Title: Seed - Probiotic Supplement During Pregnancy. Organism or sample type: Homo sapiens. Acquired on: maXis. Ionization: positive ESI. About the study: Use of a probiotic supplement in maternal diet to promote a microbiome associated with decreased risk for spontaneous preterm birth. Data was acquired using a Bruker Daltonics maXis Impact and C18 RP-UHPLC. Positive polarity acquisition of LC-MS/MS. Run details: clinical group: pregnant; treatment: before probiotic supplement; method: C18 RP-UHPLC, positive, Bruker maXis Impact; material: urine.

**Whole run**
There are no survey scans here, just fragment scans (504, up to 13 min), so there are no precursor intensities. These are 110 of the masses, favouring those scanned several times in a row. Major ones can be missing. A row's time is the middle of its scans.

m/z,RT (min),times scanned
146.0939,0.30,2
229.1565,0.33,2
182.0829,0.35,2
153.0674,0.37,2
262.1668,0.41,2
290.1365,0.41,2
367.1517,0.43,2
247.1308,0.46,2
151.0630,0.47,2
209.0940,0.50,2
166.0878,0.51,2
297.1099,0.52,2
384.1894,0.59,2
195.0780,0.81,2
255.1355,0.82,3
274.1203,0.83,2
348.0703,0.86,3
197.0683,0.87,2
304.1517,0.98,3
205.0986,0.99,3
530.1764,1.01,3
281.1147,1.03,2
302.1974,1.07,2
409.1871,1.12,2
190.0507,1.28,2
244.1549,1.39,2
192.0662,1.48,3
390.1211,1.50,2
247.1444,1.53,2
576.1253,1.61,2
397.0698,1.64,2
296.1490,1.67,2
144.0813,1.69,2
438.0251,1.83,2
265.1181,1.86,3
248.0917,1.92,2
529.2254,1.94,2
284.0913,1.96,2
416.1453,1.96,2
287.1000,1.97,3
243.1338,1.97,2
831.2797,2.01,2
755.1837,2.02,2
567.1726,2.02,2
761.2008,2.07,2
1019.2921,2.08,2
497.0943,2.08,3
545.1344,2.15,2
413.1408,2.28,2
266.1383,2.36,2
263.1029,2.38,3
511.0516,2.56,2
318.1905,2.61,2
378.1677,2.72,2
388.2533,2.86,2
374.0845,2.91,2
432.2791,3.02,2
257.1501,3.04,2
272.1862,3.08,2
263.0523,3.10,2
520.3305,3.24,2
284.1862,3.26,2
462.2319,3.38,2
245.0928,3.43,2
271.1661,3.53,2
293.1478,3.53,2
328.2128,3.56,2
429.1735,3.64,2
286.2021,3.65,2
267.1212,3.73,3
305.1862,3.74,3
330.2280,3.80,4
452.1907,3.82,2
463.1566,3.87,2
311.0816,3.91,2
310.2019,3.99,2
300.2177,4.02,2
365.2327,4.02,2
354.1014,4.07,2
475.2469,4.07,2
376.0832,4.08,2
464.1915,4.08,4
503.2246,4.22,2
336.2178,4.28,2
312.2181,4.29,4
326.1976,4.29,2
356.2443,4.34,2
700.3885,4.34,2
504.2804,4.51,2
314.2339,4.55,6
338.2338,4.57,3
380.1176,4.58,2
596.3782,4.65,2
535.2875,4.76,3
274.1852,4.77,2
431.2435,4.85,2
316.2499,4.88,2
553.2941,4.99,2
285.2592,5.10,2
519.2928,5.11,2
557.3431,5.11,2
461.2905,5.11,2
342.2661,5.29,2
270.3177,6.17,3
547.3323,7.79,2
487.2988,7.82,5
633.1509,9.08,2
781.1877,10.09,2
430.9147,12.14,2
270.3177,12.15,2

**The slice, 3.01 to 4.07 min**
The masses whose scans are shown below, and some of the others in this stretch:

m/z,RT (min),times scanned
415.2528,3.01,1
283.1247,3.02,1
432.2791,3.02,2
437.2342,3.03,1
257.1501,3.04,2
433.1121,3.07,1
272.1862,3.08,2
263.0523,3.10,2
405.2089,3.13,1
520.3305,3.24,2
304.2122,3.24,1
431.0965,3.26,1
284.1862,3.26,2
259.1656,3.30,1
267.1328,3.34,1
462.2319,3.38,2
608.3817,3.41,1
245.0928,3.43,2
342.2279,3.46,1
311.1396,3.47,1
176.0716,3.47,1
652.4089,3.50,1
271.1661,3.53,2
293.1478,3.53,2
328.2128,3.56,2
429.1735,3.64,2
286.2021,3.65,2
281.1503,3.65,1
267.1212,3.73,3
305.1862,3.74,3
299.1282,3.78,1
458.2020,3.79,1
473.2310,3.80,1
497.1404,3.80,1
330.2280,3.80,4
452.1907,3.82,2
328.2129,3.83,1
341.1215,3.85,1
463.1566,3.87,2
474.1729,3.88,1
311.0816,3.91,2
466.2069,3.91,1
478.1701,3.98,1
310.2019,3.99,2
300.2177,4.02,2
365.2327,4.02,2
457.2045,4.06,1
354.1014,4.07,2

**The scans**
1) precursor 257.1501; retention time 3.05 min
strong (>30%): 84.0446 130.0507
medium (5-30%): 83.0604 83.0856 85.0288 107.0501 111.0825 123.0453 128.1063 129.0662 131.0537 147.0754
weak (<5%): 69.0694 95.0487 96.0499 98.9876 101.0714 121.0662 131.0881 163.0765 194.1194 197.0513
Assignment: Peaks explained: 147.0754 C5H11N2O3+, 130.0507 C5H8NO3+, 84.0446 C4H6NO+. Likely formula C12H20N2O4 ([M+H]+, ion C12H21N2O4+). Confidence 0.71. Class: Carboxylic acids and derivatives.
Candidates for C12H20N2O4 [M+H]+, with the chance of each:
  N(2)-[(2E)-3-methylhex-2-enoyl]-glutamine, CCCC(C)=CC(=O)NC(CCC(N)=O)C(=O)O (0.17)
  5-amino-2-(hept-2-enoylamino)-5-oxopentanoic acid, CCCCC=CC(=O)NC(CCC(N)=O)C(=O)O (in silico) (0.06)
  not listed (0.77)

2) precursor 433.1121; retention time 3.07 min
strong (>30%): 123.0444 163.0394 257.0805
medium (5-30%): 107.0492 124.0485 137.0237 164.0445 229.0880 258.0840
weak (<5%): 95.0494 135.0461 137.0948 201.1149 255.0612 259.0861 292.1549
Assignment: Assigned ions: 257.0805 C15H13O4+, 229.0880 C14H13O3+, 163.0394 C9H7O3+, 137.0237 C7H5O3+, 123.0444 C7H7O2+, 107.0492 C7H7O+. Composition C21H21O10+; not identified further. Confidence 1.00.

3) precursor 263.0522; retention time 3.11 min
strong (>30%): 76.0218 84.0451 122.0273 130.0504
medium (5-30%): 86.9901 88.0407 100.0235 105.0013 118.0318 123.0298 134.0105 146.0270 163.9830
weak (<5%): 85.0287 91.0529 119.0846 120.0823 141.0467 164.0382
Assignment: Assigned product ions: 122.0273 C3H8NO2S+, 84.0451 C4H6NO+. Likely N-Acetyl-S-(N-allylthiocarbamoyl)-cysteine, C=CCNC(=S)SCC(NC(C)=O)C(=O)O (C9H14N2O3S2, [M+H]+). Confidence 0.72.
Candidates for C9H14N2O3S2 [M+H]+, with the chance of each:
  N-Acetyl-S-(N-allylthiocarbamoyl)-cysteine, C=CCNC(=S)SCC(NC(C)=O)C(=O)O (0.72)
  not listed (0.28)

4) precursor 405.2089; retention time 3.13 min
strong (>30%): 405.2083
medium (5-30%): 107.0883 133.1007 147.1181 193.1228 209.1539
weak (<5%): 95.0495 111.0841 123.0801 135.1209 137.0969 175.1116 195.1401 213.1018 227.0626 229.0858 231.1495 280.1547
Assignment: Ion formula probably C19H31O9+. What was isolated is the M+2 isotope of that ion. Confidence 0.59.

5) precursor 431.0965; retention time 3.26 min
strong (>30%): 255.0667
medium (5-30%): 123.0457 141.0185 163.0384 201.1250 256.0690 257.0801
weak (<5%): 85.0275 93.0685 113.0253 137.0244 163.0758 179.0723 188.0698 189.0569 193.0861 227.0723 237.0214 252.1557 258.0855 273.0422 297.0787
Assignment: Mass differences fit C6H8O6 to 255.0667. Assigned ions: 257.0801 C15H13O4+, 255.0667 C15H11O4+, 141.0185 C6H5O4+, 123.0457 C7H7O2+. Likely formula C21H18O10 ([M+H]+, ion C21H19O10+). Confidence 0.87. Class: Isoflavonoids.
Candidates for C21H18O10 [M+H]+, with the chance of each:
  daidzein-7-o-glucuronide, O=C(O)C1OC(Oc2ccc3c(=O)c(-c4ccc(O)cc4)coc3c2)C(O)C(O)C1O (0.45)
  Daidzein 4'-O-glucuronide, O=C(O)C1OC(Oc2ccc(-c3coc4cc(O)ccc4c3=O)cc2)C(O)C(O)C1O (0.05)
  not listed (0.50)

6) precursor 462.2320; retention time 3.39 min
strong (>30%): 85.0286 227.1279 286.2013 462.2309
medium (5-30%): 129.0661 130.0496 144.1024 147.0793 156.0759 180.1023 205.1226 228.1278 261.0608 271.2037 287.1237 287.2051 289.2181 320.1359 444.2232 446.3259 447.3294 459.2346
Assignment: Mass differences fit C6H8O6 to 286.2013. Peaks explained: 286.2013 C15H28NO4+, 227.1279 C12H19O4+, 85.0286 C4H5O2+. Ion formula probably C21H36NO10+. Confidence 0.76.

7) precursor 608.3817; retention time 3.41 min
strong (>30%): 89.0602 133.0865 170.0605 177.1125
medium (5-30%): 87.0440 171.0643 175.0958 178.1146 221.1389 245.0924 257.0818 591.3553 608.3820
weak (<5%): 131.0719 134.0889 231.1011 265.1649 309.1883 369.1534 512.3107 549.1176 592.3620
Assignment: Assigned product ions: 170.0605 C11H8NO+, 133.0865 C6H13O3+, 89.0602 C4H9O2+. Composition C26H58NO14+; not identified further. Confidence 1.00. Class: Organooxygen compounds.

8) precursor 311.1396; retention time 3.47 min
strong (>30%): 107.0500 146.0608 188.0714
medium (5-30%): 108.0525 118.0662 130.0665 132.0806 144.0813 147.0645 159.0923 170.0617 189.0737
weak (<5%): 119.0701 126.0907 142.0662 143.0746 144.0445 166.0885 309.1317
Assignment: Fragments: 188.0714 C11H10NO2+, 146.0608 C9H8NO+, 107.0500 C7H7O+. Level 3: C18H18N2O3 | [M+H]+ | N(Cc1ccccc1O)C(Cc1c[nH]c2ccccc12)C(=O)O or isomer

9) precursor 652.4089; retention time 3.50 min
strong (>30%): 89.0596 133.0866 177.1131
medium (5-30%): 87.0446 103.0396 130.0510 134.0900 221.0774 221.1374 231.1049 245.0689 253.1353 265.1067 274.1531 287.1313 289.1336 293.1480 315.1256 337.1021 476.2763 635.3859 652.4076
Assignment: Mass differences fit NH3 to 635.3859. Assigned product ions: 177.1131 C8H17O4+, 133.0866 C6H13O3+, 89.0596 C4H9O2+. Ion formula probably C28H62NO15+. Confidence 0.74.

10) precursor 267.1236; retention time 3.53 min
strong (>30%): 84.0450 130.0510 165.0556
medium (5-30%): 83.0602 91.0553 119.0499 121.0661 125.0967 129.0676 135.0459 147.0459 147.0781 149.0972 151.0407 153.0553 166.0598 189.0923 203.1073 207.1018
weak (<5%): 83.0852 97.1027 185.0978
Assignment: Composition C14H19O5+; not identified further. This ion alone may not settle the call. Confidence 0.94.

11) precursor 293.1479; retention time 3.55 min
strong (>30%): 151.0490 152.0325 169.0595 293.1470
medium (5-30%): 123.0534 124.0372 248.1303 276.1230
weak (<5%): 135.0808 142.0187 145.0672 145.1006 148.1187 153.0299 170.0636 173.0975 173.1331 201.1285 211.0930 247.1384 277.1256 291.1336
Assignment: Fragment formulas: 169.0595 C5H10N2NaO3+, 152.0325 C5H7NNaO3+, 151.0490 C5H8N2NaO2+, 123.0534 C4H8N2NaO+. Composition C13H22N2NaO4+; not identified further. Confidence 1.00. Class: Carboxylic acids and derivatives.

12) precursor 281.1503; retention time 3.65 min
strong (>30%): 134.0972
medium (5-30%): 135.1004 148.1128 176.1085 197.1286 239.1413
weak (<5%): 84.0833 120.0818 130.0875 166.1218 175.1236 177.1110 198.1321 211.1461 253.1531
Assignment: Peaks explained: 176.1085 C11H14NO+, 134.0972 C9H12N+. Composition C14H21N2O4+; not identified further. Confidence 0.98. Class: Carboxylic acids and derivatives.
Candidates for C14H20N2O4 [M+H]+, with the chance of each:
  CC(=O)NC(CCCCn1c(C)ccc1C=O)C(=O)O (in silico) (0.14)
  CC(=O)NC1C=CC(CCC(NC(C)=O)C(=O)O)C=C1 (0.09)
  CC(=O)NC(CCCCn1cccc1C(C)=O)C(=O)O (in silico) (0.04)
  not listed (0.73)

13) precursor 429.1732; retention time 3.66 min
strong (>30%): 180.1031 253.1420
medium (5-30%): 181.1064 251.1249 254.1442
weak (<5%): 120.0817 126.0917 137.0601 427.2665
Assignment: Mass differences fit C6H8O6 to 253.1420. Composition C18H30NaO10+; not identified further. This scan alone may not settle the call. Some main peaks are unassigned, so the spectrum may be mixed.

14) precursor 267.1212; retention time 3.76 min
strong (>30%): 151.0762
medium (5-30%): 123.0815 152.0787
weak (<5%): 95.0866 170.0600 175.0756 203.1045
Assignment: Ion formula probably C14H19O5+. This scan alone may not settle the call. Confidence 0.63.

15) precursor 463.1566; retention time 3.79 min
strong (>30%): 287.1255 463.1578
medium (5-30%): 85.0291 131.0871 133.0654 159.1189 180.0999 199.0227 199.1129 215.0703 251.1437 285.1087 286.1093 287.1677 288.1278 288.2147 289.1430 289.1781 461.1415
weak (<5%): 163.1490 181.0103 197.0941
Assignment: Mass differences fit C6H8O6 to 287.1255. Likely formula C21H28O10 ([M+Na]+, ion C21H28NaO10+). This scan alone may not settle the call. Confidence 0.89.
Candidates for C21H28O10 [M+Na]+, with the chance of each:
  gamma-CEHC glucuronide, Cc1c(OC2OC(C(=O)O)C(O)C(O)C2O)cc2c(c1C)OC(C)(CCC(=O)O)CC2 (0.36)
  not listed (0.64)

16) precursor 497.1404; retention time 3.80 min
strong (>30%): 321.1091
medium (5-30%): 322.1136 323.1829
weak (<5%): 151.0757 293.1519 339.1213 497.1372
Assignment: Mass differences fit C6H8O6 to 321.1091. Ion formula probably C24H26NaO10+. This scan alone may not settle the call. Confidence 0.83.

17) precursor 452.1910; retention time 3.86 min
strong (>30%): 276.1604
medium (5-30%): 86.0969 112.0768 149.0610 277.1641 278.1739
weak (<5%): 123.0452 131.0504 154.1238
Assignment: Mass differences fit C6H8O6 to 276.1604. Fragment formulas: 276.1604 C16H22NO3+, 149.0610 C9H9O2+, 86.0969 C5H12N+. Likely formula C22H29NO9 ([M+H]+, ion C22H30NO9+). Confidence 0.73.

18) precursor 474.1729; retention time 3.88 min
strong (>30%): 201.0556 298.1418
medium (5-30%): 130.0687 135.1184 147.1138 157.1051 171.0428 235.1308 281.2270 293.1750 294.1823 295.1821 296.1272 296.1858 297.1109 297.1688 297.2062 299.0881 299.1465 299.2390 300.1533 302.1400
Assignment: Comes out with scan 17, and the two masses fit one molecule, C22H29NO9, as [M+H]+ there and [M+Na]+ here. That would make the ion C22H29NNaO9+.

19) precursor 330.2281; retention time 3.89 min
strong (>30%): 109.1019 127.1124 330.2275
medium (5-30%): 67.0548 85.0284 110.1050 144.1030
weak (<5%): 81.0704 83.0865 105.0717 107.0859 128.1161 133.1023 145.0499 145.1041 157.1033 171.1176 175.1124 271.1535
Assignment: Assigned ions: 171.1176 C13H15+, 144.1030 C7H14NO2+, 127.1124 C8H15O+, 109.1019 C8H13+, 85.0284 C4H5O2+, 67.0548 C5H7+. Likely formula C17H31NO5 ([M+H]+, ion C17H32NO5+). Confidence 0.87.

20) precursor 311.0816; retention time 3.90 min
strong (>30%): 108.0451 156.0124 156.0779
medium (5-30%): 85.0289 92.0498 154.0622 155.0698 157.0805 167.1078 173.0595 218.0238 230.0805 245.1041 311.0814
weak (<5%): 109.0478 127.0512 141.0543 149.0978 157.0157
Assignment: Fragments: 245.1041 C12H13N4O2+, 156.0779 C6H10N3O2+, 156.0124 C6H6NO2S+, 154.0622 C6H8N3O2+, 108.0451 C6H6NO+, 92.0498 C6H6N+. Likely Sulfadimethoxine, COc1cc(NS(=O)(=O)c2ccc(N)cc2)nc(OC)n1 (C12H14N4O4S, [M+H]+). Confidence 0.79. Class: Benzene and substituted derivatives.
Candidates for C12H14N4O4S [M+H]+, with the chance of each:
  Sulfadimethoxine, COc1cc(NS(=O)(=O)c2ccc(N)cc2)nc(OC)n1 (0.79)
  sulphamoprine, COc1cc(OC)nc(NS(=O)(=O)c2ccc(N)cc2)n1 (0.09)
  Sulfadoxine, COc1ncnc(NS(=O)(=O)c2ccc(N)cc2)c1OC (0.05)
  not listed (0.07)

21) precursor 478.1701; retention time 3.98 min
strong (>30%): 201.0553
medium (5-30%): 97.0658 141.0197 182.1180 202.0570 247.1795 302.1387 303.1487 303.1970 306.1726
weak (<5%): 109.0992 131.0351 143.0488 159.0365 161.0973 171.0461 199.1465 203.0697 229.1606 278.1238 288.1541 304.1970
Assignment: Mass differences fit C6H8O6 to 302.1387. Candidate ion formulas, none certain: C21H29NNaO10+ 0.09.

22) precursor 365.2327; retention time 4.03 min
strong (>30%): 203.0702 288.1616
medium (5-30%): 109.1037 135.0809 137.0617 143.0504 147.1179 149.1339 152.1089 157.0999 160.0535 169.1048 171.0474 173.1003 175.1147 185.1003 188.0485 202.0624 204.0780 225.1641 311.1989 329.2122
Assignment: Mass differences fit 2 H2O to 329.2122. Peaks explained: 329.2122 C21H29O3+, 175.1147 C12H15O+, 147.1179 C11H15+, 143.0504 C10H7O+, 137.0617 C8H9O2+, 135.0809 C9H11O+. Ion formula probably C21H33O5+. Some main peaks are unassigned, so the spectrum may be mixed.

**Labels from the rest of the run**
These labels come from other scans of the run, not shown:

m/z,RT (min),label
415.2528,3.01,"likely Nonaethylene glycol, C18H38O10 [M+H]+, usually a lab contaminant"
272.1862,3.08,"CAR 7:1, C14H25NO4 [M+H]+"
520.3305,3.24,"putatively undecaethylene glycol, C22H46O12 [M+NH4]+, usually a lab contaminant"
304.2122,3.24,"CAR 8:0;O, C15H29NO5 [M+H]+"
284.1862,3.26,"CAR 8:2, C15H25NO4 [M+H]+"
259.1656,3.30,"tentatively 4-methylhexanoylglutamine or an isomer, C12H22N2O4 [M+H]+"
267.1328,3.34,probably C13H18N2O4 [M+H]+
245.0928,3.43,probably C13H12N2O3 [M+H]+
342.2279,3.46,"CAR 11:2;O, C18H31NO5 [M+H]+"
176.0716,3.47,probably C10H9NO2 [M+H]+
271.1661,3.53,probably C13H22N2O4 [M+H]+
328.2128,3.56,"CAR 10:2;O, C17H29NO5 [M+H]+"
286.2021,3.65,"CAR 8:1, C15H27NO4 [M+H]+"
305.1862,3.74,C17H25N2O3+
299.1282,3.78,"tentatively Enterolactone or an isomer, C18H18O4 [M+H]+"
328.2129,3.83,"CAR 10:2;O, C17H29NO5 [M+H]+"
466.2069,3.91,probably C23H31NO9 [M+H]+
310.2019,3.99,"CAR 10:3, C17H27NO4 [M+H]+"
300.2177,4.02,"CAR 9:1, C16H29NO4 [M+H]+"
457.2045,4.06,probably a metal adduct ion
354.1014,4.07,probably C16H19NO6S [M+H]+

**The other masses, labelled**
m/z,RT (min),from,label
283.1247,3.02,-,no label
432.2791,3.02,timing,"probably [M+NH4]+ of the molecule that gives 415.2528 (likely Nonaethylene glycol), usually a lab contaminant"
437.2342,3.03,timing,"probably [M+Na]+ of the molecule that gives 415.2528 (likely Nonaethylene glycol), usually a lab contaminant"
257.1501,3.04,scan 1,probably C12H20N2O4 [M+H]+
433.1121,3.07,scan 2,C21H21O10+
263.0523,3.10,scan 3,"likely N-Acetyl-S-(N-allylthiocarbamoyl)-cysteine, C9H14N2O3S2 [M+H]+"
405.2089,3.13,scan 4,perhaps an isotope peak of C19H31O9+
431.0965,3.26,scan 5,probably C21H18O10 [M+H]+
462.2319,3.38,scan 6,tentatively C21H36NO10+
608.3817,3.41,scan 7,C26H58NO14+
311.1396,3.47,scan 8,"tentatively O=C(O)C(Cc1c[nH]c2ccccc12)NCc1ccccc1O or an isomer, C18H18N2O3 [M+H]+"
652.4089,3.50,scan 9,tentatively C28H62NO15+
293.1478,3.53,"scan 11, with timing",probably [M+Na]+ of the molecule that gives 271.1661 (C13H22N2O4)
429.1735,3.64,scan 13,probably C18H30NaO10+ (the spectrum may be mixed)
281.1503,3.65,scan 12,C14H21N2O4+
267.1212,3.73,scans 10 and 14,probably C14H19O5+
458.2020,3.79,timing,probably [M+NH4]+ of the molecule that gives 463.1566 (C21H28O10)
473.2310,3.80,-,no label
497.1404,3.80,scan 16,tentatively C24H26NaO10+
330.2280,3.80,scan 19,probably C17H31NO5 [M+H]+
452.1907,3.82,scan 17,probably C22H29NO9 [M+H]+
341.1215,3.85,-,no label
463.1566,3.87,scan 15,probably C21H28O10 [M+Na]+
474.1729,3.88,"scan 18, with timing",probably [M+Na]+ of the molecule that gives 452.1907 (C22H29NO9)
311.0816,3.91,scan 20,"likely Sulfadimethoxine, C12H14N4O4S [M+H]+, often an added standard"
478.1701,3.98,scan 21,no label
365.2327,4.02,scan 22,tentatively C21H33O5+ (the spectrum may be mixed)

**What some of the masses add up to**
- At 3.01 min, 3 masses probably come from one molecule, likely Nonaethylene glycol (C18H38O10), usually a lab contaminant: 415.2528 [M+H]+, 437.2342 [M+Na]+ and 432.2791 [M+NH4]+.
- At 3.53 min, 2 masses probably come from one molecule, C13H22N2O4: 271.1661 [M+H]+ and 293.1478 [M+Na]+.
- At 3.82 min, 2 masses probably come from one molecule, C22H29NO9: 452.1907 [M+H]+ and 474.1729 [M+Na]+.
- At 3.87 min, 2 masses probably come from one molecule, C21H28O10: 463.1566 [M+Na]+ and 458.2020 [M+NH4]+.